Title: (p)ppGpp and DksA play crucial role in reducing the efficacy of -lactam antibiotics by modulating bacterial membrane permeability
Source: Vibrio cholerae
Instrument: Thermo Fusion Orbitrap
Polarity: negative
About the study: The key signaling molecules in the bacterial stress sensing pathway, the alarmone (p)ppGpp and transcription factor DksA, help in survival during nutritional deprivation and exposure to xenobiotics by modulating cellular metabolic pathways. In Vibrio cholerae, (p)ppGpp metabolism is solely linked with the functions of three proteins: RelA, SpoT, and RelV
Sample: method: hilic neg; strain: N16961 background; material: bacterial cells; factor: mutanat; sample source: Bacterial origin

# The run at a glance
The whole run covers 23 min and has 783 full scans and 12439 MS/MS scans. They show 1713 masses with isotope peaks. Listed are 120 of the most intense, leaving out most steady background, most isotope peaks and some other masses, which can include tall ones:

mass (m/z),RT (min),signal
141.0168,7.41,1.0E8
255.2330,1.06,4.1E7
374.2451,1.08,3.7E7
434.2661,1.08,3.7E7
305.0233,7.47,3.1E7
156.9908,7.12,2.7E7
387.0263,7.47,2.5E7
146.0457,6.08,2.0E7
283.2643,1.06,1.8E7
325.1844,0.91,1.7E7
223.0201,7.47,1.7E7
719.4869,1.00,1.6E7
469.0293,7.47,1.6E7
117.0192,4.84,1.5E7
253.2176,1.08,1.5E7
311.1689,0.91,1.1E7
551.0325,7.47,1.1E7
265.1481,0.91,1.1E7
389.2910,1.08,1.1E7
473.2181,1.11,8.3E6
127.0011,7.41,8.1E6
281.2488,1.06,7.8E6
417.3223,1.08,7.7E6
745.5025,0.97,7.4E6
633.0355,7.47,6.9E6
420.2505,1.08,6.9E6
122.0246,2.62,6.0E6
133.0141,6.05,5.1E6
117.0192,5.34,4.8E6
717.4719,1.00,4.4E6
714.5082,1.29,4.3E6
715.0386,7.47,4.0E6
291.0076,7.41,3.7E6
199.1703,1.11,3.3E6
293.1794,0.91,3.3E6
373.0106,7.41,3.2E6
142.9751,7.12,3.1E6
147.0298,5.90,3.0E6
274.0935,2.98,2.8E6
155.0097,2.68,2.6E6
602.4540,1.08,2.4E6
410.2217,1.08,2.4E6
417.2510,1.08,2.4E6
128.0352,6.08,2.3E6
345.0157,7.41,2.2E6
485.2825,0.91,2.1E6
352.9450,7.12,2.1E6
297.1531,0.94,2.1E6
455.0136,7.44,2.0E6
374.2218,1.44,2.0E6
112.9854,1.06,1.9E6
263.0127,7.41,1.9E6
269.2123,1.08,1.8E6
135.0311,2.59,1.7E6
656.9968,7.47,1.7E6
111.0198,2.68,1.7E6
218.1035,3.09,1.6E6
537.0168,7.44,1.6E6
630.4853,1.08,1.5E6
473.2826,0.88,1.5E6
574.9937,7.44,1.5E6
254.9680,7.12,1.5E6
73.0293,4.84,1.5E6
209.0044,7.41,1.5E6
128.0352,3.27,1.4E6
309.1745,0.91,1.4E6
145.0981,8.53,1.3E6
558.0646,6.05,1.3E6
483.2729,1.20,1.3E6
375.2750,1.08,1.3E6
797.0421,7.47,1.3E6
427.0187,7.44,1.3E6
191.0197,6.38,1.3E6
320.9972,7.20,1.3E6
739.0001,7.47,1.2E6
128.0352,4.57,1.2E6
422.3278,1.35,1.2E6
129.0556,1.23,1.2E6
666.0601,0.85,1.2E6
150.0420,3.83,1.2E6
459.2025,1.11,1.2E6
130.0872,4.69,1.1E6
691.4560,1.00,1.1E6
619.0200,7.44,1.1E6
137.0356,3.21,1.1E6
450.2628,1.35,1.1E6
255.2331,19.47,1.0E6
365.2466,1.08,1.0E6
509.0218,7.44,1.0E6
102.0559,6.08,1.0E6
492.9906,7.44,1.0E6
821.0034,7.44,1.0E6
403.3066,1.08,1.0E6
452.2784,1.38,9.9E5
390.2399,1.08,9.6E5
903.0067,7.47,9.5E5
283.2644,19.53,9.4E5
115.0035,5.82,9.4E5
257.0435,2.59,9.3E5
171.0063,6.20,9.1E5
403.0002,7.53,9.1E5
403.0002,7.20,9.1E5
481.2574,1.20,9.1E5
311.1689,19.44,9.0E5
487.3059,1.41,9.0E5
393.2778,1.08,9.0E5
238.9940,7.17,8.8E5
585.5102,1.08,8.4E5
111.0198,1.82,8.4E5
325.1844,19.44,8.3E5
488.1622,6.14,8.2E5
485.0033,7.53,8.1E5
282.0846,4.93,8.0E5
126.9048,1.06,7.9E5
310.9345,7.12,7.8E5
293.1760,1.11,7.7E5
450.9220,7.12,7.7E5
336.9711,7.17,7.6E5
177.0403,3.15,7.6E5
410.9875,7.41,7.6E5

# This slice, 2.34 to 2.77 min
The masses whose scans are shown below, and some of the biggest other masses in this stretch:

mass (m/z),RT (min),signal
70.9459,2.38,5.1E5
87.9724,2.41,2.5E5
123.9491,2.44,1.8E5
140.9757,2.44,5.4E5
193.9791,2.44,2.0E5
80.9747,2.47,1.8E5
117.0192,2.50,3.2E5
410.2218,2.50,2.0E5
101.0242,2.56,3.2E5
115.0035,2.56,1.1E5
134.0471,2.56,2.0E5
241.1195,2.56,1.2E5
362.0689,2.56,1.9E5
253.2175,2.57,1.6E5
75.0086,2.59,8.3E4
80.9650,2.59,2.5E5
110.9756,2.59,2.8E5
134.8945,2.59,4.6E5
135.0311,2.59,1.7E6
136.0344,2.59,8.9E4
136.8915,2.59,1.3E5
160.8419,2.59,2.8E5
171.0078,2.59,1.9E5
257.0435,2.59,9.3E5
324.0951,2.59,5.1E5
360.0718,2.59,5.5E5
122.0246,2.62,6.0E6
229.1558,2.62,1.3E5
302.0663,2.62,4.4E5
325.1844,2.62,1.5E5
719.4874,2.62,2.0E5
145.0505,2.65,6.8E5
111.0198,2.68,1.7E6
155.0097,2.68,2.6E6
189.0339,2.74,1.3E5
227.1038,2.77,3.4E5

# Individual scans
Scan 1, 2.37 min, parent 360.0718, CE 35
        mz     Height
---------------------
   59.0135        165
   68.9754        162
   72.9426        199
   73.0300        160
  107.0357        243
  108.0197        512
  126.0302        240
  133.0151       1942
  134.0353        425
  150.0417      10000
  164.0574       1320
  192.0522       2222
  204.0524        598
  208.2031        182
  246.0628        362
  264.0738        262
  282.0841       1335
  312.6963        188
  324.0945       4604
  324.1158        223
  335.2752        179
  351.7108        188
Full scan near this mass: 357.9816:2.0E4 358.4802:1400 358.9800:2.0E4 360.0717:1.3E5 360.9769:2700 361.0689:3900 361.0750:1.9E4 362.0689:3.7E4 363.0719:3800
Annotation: Ion C12H15ClN5O6-, likely [M+Cl]- of C12H15N5O6; structure open. Confidence 0.98.
Ranked candidates for C12H15N5O6 [M+Cl]-:
  CC(=O)OCC1OC(n2cnc3c(=O)[nH]c(N)nc32)C(O)C1O: 0.18
  CC(=O)Nc1nc2c(ncn2C2OC(CO)C(O)C2O)c(=O)[nH]1: 0.06
  something else: 0.76
Fragment ions:
  108.0197 = C4H2N3O-
  134.0353 = C6H4N3O-
  150.0417 = C5H4N5O-
  164.0574 = C6H6N5O-
  192.0522 = C7H6N5O2-
  204.0524 = C8H6N5O2-
  282.0841 = C10H12N5O5- (loss of C2H3ClO)
  324.0945 = C12H14N5O6- (loss of HCl)

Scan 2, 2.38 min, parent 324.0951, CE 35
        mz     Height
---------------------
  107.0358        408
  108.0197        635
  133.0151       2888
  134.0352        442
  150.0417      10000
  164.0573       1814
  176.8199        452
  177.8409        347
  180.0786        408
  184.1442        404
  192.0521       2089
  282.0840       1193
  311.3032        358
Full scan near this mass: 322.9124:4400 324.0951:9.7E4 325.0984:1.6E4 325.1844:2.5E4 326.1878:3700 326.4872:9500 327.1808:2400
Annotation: Appears at about the same time as scan 1, and together they fit one molecule, C12H15N5O6, as [M+Cl]- there and [M-H]- here. That would make the ion C12H14N5O6-.
Fragment ions:
  107.0358 = C4H3N4-
  108.0197 = C4H2N3O-
  134.0352 = C6H4N3O-
  150.0417 = C5H4N5O-
  164.0573 = C6H6N5O-
  192.0521 = C7H6N5O2-
  282.0840 = C10H12N5O5- (loss of C2H2O)

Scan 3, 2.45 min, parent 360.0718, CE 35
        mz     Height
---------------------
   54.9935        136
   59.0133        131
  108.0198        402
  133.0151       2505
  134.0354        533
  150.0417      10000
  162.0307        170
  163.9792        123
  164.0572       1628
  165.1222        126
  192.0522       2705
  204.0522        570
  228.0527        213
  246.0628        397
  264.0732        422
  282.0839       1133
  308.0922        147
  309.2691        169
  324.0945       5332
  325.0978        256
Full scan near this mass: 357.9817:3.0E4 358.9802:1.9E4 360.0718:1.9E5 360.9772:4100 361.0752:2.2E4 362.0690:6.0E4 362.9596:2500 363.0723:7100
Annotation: Ion C12H15ClN5O6-, likely [M+Cl]- of C12H15N5O6; structure open. Confidence 0.98. Likely class: Purine nucleosides.
Ranked candidates for C12H15N5O6 [M+Cl]-:
  CC(=O)OCC1OC(n2cnc3c(=O)[nH]c(N)nc32)C(O)C1O: 0.18
  CC(=O)Nc1nc2c(ncn2C2OC(CO)C(O)C2O)c(=O)[nH]1: 0.06
  something else: 0.76
Fragment ions:
  108.0198 = C4H2N3O-
  134.0354 = C6H4N3O-
  150.0417 = C5H4N5O-
  164.0572 = C6H6N5O-
  192.0522 = C7H6N5O2-
  204.0522 = C8H6N5O2-
  264.0732 = C10H10N5O4- (loss of C2H5ClO2)
  282.0839 = C10H12N5O5- (loss of C2H3ClO)
  324.0945 = C12H14N5O6- (loss of HCl)

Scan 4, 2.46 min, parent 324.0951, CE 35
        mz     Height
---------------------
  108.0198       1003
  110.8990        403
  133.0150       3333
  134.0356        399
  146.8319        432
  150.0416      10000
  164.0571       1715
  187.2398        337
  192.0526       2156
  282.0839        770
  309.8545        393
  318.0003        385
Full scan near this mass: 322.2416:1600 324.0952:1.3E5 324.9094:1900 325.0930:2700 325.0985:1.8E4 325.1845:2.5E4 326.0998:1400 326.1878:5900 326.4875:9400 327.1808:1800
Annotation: Comes out with scan 1, and together they fit one molecule, C12H15N5O6, as [M+Cl]- there and [M-H]- here. So this ion is probably C12H14N5O6-.
Fragment ions:
  108.0198 = C4H2N3O-
  150.0416 = C5H4N5O-
  164.0571 = C6H6N5O-
  192.0526 = C7H6N5O2-
  282.0839 = C10H12N5O5- (loss of C2H2O)

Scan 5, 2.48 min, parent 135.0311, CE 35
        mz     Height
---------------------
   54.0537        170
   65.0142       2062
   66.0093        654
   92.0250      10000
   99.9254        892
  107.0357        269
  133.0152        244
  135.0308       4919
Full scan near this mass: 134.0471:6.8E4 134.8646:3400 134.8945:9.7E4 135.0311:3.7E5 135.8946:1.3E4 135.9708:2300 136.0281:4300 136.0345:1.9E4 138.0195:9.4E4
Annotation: Composition C5H3N4O-; not identified further. Confidence 1.00.
Fragment ions:
  65.0142 = C3HN2- (loss of C2H2N2O)
  92.0250 = C4H2N3- (loss of HNCO)
  135.0308 = C5H3N4O- (precursor)

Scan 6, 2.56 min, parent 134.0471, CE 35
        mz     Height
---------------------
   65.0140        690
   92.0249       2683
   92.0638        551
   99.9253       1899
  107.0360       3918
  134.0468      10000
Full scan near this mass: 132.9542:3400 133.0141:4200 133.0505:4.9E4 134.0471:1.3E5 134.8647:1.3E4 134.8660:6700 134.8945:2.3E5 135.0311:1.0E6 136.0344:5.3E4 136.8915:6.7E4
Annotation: [M-H]- of C5H5N5, probably Adenine, Nc1nc[nH]c2ncnc1-2. Confidence 0.75.
Ranked candidates for C5H5N5 [M-H]-:
  Adenine, Nc1nc[nH]c2ncnc1-2: 0.75
  something else: 0.25
Fragment ions:
  65.0140 = C3HN2- (loss of C2H3N3)
  92.0249 = C4H2N3- (loss of CH2N2)
  107.0360 = C4H3N4- (loss of HCN)
  134.0468 = C5H4N5- (precursor)

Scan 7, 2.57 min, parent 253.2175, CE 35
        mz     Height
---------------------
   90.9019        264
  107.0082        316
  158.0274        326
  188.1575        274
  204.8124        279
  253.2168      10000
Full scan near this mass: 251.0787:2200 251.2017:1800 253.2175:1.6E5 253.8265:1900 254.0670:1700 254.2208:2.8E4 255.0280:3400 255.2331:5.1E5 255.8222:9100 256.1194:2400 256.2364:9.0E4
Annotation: Ion formula probably C16H29O2-. May be an in-source fragment.

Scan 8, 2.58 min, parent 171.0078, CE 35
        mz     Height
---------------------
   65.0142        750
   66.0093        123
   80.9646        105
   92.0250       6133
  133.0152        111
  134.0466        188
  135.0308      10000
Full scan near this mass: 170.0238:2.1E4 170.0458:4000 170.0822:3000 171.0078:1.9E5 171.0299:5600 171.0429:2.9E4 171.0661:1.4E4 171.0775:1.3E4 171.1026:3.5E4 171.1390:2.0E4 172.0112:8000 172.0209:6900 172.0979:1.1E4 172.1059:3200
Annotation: Composition C5H4ClN4O-; not identified further. Confidence 1.00.
Fragment ions:
  65.0142 = C3HN2-
  92.0250 = C4H2N3- (loss of CH2ClNO)
  135.0308 = C5H3N4O- (loss of HCl)

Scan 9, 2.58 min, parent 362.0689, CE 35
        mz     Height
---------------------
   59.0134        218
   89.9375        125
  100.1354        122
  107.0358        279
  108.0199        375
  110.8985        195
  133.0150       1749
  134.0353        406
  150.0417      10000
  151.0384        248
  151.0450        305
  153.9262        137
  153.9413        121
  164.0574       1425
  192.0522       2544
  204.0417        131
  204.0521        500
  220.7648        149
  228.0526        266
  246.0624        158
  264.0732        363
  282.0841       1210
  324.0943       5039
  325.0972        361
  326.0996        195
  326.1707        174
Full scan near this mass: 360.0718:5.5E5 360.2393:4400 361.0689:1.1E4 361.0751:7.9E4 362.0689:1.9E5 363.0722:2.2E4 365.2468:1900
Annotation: Ion C12H15ClN5O6-, likely [M+Cl]- of C12H15N5O6; structure open. Confidence 0.91. Likely class: Purine nucleosides. What was isolated is the M+2 isotope of that ion.

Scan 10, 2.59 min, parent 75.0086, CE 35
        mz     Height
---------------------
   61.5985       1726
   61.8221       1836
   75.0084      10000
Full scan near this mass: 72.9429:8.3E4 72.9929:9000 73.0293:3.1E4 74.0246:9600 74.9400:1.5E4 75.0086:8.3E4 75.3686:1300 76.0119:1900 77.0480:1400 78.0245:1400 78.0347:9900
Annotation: Composition C2H3O3-; not identified further. This scan alone may not settle the call.

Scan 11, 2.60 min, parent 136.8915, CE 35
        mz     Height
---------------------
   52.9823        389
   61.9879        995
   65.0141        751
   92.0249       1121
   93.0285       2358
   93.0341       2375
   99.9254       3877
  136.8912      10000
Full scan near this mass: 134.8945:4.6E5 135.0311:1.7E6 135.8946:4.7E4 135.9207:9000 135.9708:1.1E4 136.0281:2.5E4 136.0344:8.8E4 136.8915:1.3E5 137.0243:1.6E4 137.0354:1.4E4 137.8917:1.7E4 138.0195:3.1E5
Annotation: Not annotated.

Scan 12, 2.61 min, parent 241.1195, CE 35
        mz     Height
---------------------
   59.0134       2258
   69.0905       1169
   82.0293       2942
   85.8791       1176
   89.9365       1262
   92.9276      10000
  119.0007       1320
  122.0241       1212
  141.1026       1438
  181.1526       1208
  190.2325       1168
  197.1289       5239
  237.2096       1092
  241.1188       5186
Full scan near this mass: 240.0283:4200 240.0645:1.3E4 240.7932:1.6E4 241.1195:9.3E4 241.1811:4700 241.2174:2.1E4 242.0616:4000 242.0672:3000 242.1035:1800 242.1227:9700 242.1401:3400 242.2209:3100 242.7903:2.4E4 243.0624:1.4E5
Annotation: Ion formula probably C11H17N2O4-.

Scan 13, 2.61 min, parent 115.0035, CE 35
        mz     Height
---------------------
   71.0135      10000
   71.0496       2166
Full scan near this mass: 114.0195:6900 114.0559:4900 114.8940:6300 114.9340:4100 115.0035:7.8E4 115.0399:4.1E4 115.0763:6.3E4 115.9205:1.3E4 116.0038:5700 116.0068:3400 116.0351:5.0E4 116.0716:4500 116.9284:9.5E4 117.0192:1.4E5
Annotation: Ion C4H3O4-, likely [M-H]- of C4H4O4; structure open. Confidence 0.97. The spectrum may be mixed.
Ranked candidates for C4H4O4 [M-H]-:
  Fumaric acid, O=C(O)C=CC(=O)O: 0.28
  5,5-dihydroxyfuran-2-one, O=C1C=CC(O)(O)O1: 0.04
  something else: 0.68
Fragment ions:
  71.0135 = C3H3O2- (loss of CO2)

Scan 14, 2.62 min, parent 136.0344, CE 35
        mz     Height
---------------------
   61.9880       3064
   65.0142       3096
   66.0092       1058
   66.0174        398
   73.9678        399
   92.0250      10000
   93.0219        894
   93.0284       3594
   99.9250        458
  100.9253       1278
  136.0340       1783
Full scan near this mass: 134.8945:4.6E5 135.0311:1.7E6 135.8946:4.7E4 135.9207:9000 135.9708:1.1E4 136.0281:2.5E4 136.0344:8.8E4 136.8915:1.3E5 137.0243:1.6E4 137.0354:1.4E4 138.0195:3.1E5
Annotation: Composition C5H3N4O-; not identified further. Confidence 0.98. Likely class: Imidazopyrimidines. What was isolated is the M+1 isotope of that ion. The spectrum may be mixed.

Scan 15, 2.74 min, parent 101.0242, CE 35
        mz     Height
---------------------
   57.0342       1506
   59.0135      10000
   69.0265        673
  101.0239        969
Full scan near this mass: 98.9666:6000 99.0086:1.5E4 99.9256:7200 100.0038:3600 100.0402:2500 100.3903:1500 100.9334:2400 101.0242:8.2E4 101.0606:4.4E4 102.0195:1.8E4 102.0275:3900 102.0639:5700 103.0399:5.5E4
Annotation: Ion formula probably C4H5O3-. Confidence 0.58.
Fragment ions:
  57.0342 = C3H5O- (loss of CO2)
  59.0135 = C2H3O2- (loss of C2H2O)
  101.0239 = C4H5O3- (precursor)

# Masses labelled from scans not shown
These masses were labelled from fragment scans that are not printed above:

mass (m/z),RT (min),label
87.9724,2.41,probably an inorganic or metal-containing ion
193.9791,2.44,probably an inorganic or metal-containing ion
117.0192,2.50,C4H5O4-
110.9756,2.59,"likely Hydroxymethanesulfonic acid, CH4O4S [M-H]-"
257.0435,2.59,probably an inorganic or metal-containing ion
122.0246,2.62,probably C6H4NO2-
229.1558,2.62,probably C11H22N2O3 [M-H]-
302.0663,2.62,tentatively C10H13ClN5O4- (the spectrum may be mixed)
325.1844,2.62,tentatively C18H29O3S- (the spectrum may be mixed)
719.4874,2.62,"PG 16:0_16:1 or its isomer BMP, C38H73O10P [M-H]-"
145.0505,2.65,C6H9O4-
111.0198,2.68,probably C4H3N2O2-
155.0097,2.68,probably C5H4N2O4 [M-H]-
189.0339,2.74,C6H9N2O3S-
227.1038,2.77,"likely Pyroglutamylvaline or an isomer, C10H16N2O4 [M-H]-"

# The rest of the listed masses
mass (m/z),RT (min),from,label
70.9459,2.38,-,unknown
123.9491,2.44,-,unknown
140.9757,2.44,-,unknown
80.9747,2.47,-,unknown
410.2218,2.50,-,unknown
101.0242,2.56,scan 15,tentatively C4H5O3-
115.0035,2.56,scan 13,probably C4H4O4 [M-H]- (the spectrum may be mixed)
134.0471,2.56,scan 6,"likely Adenine, C5H5N5 [M-H]-"
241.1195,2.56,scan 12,tentatively C11H17N2O4-
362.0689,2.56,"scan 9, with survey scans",probably an isotope peak of 360.0718
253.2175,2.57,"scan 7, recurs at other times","tentatively C16H29O2- (perhaps background, or a peak's tail)"
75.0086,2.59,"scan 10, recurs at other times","probably C2H3O3- (perhaps background, or a peak's tail)"
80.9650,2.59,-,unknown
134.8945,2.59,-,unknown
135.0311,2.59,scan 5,C5H3N4O-
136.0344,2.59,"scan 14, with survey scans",probably an isotope peak of 135.0311
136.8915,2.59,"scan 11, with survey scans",probably an isotope peak of 134.8945
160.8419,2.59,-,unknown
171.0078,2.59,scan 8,C5H4ClN4O-
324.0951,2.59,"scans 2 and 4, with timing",probably [M-H]- of the molecule that gives 360.0718 (C12H15N5O6)
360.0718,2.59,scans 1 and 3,probably C12H15N5O6 [M+Cl]-

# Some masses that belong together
- At 2.59 min, 2 masses probably come from one molecule, C12H15N5O6: 360.0718 [M+Cl]- and 324.0951 [M-H]-.